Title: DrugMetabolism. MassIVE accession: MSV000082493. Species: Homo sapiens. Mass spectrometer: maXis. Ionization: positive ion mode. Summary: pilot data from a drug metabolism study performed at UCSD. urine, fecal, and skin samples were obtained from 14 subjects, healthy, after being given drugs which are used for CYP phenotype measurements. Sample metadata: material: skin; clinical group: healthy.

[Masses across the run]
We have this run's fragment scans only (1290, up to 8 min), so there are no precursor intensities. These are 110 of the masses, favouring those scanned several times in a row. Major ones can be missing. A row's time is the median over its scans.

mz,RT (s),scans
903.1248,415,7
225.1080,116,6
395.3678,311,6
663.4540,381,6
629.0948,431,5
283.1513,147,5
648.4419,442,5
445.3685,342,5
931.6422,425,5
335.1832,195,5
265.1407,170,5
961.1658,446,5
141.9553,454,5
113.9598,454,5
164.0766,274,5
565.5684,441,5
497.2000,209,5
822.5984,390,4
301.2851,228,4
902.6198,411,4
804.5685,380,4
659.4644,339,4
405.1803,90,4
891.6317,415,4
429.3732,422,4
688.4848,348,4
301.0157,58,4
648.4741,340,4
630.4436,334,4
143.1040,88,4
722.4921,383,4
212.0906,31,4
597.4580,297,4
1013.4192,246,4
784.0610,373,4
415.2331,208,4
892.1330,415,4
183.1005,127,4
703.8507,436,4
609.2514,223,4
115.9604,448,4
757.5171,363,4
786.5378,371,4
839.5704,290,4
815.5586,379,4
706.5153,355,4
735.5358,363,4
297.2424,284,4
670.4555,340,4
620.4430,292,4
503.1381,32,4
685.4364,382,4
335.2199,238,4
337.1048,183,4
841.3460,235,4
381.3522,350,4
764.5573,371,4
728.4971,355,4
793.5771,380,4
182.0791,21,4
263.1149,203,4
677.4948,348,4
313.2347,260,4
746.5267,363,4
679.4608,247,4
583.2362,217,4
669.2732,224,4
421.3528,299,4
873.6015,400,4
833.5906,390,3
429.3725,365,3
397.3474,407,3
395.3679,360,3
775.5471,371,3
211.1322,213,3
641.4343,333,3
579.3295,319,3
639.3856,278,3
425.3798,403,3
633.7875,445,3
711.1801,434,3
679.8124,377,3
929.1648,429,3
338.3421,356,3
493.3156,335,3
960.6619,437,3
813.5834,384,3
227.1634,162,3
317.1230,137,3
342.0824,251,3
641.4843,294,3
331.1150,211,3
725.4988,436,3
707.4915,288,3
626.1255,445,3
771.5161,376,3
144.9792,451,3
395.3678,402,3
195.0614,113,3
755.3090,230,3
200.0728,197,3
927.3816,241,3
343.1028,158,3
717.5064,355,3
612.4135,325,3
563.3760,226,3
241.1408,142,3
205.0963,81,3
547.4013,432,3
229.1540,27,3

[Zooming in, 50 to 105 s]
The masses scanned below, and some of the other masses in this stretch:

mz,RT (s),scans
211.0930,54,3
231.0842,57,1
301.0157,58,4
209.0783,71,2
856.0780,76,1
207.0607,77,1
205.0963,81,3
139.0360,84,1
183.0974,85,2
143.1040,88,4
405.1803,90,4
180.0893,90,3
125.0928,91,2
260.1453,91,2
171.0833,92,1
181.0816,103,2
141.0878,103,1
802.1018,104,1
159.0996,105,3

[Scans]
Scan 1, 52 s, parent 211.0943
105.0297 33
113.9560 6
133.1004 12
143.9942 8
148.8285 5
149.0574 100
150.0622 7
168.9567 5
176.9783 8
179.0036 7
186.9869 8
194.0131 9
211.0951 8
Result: [M+H]+ of C11H14O4, probably 2-(2-Hydroxyethoxy)ethyl benzoate, O=C(OCCOCCO)c1ccccc1. A better scan would help confirm this.
Fragment ions:
133.1004 C10H13+ (CH2O4 lost)
149.0574 C9H9O2+ (piece *CCOC(=O)c1ccccc1)
211.0951 C11H15O4+ precursor
Structure candidates for C11H14O4 [M+H]+, most likely first:
77% 2-(2-Hydroxyethoxy)ethyl benzoate, O=C(OCCOCCO)c1ccccc1
23% something else

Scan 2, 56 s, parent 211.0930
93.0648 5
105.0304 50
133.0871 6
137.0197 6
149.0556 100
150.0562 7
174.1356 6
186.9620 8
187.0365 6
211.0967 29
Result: Tentative composition C9H16NaO4+. A better scan would help confirm this.
Fragment ions:
105.0304 C5H6NaO+ (C4H10O3 lost)
137.0197 C5H6NaO3+ (C4H10O lost)
149.0556 C7H10NaO2+ (C2H6O2 lost)

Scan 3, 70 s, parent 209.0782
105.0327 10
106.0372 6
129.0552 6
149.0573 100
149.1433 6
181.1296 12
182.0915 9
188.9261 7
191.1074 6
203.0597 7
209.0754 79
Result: Tentative composition C9H14NaO4+. A better scan would help confirm this.
Fragment ions:
105.0327 C7H5O+
129.0552 C6H9O3+ (C3H5NaO lost)
149.0573 C7H10NaO2+ (C2H4O2 lost)
209.0754 C9H14NaO4+ precursor

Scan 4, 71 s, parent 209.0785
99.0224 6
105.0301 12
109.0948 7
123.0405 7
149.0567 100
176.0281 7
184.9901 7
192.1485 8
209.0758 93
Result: Tentative composition C9H14NaO4+.
Fragment ions:
105.0301 C5H6NaO+ (C4H8O3 lost)
123.0405 C5H8NaO2+ (C4H6O2 lost)
149.0567 C7H10NaO2+ (C2H4O2 lost)
209.0758 C9H14NaO4+ precursor

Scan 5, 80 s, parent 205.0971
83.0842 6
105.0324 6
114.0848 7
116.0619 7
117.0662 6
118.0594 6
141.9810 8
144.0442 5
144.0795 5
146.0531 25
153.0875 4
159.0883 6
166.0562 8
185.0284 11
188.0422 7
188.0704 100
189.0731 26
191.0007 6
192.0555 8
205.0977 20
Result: C11H13N2O2+; most likely C11H12N2O2 as [M+H]+. No structure assigned.
Fragment ions:
105.0324 C7H5O+ (C4H8N2O lost)
117.0662 C4H9N2O2+ (C7H4 lost)
144.0442 C9H6NO+ (C2H7NO lost)
144.0795 C10H10N+ (CH3NO2 lost)
188.0704 C11H10NO2+ (NH3 lost)
205.0977 C11H13N2O2+ precursor

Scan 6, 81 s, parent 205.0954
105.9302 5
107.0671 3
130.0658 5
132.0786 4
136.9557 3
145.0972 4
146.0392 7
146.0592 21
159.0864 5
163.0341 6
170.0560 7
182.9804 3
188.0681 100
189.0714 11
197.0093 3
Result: [M+H]+ of C11H12N2O2, probably Tryptophan, NC(Cc1c[nH]c2ccccc12)C(=O)O. A better scan would help confirm this.
Fragment ions:
130.0658 C9H8N+ indolylmethyl (quinolinium)
146.0592 C9H8NO+ (C2H5NO lost)
188.0681 C11H10NO2+ (NH3 lost)
Structure candidates for C11H12N2O2 [M+H]+, most likely first:
72% Tryptophan, NC(Cc1c[nH]c2ccccc12)C(=O)O
28% something else

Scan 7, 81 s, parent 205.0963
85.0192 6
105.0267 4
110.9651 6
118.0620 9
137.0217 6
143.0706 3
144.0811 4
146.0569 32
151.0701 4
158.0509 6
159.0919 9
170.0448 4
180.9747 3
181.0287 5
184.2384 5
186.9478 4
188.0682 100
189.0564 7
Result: [M+H]+ of C11H12N2O2, probably Tryptophan, NC(Cc1c[nH]c2ccccc12)C(=O)O. A better scan would help confirm this.
Fragment ions:
144.0811 C10H10N+ (CH3NO2 lost)
159.0919 C10H11N2+ tryptophan immonium
188.0682 C11H10NO2+ (NH3 lost)
Structure candidates for C11H12N2O2 [M+H]+, most likely first:
87% Tryptophan, NC(Cc1c[nH]c2ccccc12)C(=O)O
13% something else

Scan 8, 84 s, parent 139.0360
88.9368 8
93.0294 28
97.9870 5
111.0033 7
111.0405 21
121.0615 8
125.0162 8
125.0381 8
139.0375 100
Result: Tentative composition C5H8NaO3+.
Fragment ions:
93.0294 C4H6NaO+ (CH2O2 lost)
111.0033 C3H4NaO3+ (C2H4 lost)
111.0405 C4H8NaO2+ (CO lost)
139.0375 C5H8NaO3+ precursor
Structure candidates for C5H8O3 [M+Na]+, most likely first:
7% formyl 2-methylpropanoate, CC(C)C(=O)OC=O
6% (2-methyl-1-oxopropan-2-yl) formate, CC(C)(C=O)OC=O
87% something else

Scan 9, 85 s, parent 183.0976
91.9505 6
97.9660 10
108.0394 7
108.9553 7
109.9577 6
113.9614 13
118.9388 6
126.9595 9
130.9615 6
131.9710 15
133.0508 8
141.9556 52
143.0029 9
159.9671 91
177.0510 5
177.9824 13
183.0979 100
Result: Reads as inorganic or metal-containing ion.

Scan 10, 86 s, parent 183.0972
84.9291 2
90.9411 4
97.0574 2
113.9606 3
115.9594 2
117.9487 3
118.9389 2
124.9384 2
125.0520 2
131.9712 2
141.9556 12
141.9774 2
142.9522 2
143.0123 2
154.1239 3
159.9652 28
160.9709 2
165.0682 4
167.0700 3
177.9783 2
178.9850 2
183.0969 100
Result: Reads as inorganic or metal-containing ion. A better scan would help confirm this.

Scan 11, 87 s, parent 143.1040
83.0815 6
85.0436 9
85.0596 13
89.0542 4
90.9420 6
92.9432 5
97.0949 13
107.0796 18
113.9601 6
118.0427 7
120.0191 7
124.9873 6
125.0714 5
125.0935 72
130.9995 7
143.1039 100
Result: Tentative composition C6H16NaO2+. Another ion of the same compound would help confirm this.
Fragment ions:
125.0935 C6H14NaO+ (H2O lost)
143.1039 C6H16NaO2+ precursor

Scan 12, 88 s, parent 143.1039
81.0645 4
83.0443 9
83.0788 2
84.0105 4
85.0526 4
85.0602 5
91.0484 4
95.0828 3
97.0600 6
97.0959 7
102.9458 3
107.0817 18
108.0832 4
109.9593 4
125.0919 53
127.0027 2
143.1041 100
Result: Tentative composition C6H16NaO2+. Another ion of the same compound would help confirm this.
Fragment ions:
125.0919 C6H14NaO+ (H2O lost)
143.1041 C6H16NaO2+ precursor

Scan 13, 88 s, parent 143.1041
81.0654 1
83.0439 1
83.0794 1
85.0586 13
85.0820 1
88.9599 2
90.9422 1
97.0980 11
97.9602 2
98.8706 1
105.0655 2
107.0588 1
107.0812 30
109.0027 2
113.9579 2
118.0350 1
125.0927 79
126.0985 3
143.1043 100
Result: Tentative composition C6H16NaO2+. Another ion of the same compound would help confirm this.
Fragment ions:
125.0927 C6H14NaO+ (H2O lost)
143.1043 C6H16NaO2+ precursor

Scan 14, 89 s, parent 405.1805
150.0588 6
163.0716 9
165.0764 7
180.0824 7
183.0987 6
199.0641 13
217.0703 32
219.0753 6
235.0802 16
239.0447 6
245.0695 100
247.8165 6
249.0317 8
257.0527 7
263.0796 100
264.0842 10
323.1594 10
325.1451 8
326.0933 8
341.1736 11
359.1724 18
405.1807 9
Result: Tentative composition C24H25N2O4+. A better scan would help confirm this.
Fragment ions:
163.0716 C5H11N2O4+
239.0447 C13H7N2O3+ (C11H18O lost)
245.0695 C16H9N2O+ (C8H16O3 lost)
257.0527 C13H9N2O4+ (C11H16 lost)
263.0796 C16H11N2O2+ (C8H14O2 lost)
323.1594 C21H23O3+ (C3H2N2O lost)
359.1724 C23H23N2O2+ (CH2O2 lost)
405.1807 C24H25N2O4+ precursor

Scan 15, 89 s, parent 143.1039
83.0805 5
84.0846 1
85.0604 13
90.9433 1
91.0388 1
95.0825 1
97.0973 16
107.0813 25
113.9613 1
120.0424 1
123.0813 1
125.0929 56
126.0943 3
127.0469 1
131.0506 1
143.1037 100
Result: Tentative composition C6H16NaO2+. Another ion of the same compound would help confirm this.
Fragment ions:
125.0929 C6H14NaO+ (H2O lost)
143.1037 C6H16NaO2+ precursor

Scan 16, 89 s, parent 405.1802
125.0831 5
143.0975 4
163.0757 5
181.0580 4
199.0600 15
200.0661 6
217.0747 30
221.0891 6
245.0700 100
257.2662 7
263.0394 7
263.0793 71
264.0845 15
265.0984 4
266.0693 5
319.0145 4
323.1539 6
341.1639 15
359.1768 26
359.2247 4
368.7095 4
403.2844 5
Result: Tentative composition C24H25N2O4+. A better scan would help confirm this.
Fragment ions:
163.0757 C10H11O2+
217.0747 C15H9N2+ (C9H16O4 lost)
221.0891 C11H13N2O3+ (C13H12O lost)
245.0700 C16H9N2O+ (C8H16O3 lost)
263.0793 C16H11N2O2+ (C8H14O2 lost)
323.1539 C23H19N2+
341.1639 C23H21N2O+ (CH2O2 + H2O lost)
359.1768 C23H23N2O2+ (CH2O2 lost)

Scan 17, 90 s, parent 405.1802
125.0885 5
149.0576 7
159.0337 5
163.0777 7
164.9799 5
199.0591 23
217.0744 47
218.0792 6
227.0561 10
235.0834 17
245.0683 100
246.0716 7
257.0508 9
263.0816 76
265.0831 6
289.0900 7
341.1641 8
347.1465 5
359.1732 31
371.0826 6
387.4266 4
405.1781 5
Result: Tentative composition C24H25N2O4+. A better scan would help confirm this.
Fragment ions:
149.0576 C9H9O2+
217.0744 C15H9N2+ (C9H16O4 lost)
245.0683 C16H9N2O+ (C8H16O3 lost)
265.0831 C17H13O3+ (C7H12N2O lost)
341.1641 C23H21N2O+ (CH2O2 + H2O lost)
359.1732 C23H23N2O2+ (CH2O2 lost)
405.1781 C24H25N2O4+ precursor

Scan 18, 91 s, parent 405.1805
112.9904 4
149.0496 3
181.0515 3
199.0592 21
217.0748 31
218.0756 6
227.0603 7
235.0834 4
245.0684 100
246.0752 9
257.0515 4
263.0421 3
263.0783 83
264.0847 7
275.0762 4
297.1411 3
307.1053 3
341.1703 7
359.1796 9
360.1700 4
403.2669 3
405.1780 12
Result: Tentative composition C24H25N2O4+. A better scan would help confirm this.
Fragment ions:
217.0748 C15H9N2+ (C9H16O4 lost)
245.0684 C16H9N2O+ (C8H16O3 lost)
246.0752 C13H12NO4+ (C11H13N lost)
263.0783 C16H11N2O2+ (C8H14O2 lost)
405.1780 C24H25N2O4+ precursor

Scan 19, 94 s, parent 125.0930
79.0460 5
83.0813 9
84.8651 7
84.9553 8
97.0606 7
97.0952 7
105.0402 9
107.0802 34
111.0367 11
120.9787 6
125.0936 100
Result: Tentative composition C6H14NaO+. A better scan would help confirm this.

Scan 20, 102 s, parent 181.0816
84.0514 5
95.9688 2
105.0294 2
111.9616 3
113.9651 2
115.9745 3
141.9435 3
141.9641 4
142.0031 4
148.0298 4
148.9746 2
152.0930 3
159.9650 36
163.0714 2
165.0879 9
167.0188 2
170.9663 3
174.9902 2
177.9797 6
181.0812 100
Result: Reads as inorganic or metal-containing ion. A better scan would help confirm this.

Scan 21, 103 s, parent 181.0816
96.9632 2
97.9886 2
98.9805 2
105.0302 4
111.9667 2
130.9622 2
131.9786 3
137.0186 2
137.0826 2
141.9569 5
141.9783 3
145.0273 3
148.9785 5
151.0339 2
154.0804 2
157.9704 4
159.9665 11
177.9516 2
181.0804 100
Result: Reads as inorganic or metal-containing ion. A better scan would help confirm this.

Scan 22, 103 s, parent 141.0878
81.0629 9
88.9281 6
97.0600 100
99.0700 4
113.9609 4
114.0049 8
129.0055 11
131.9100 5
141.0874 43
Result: Tentative composition C6H14NaO2+. A better scan would help confirm this. Much of the strong signal is not assigned to this ion.

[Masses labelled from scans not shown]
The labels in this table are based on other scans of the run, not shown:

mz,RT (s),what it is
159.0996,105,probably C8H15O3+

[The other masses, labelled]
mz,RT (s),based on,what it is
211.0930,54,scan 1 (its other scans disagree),"likely 2-(2-Hydroxyethoxy)ethyl benzoate, C11H14O4 [M+H]+, usually a lab contaminant"
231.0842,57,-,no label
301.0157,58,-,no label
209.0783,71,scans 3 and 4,tentatively C9H14NaO4+
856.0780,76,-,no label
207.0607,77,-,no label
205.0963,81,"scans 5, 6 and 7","likely Tryptophan, C11H12N2O2 [M+H]+"
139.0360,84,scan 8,tentatively C5H8NaO3+
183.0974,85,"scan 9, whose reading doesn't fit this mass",no label
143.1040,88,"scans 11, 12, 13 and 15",tentatively C6H16NaO2+
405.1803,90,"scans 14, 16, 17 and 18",tentatively C24H25N2O4+
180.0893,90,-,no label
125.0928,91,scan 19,tentatively C6H14NaO+
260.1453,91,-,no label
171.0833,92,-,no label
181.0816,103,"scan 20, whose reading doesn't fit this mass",no label
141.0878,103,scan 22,tentatively C6H14NaO2+ (the spectrum may be mixed)
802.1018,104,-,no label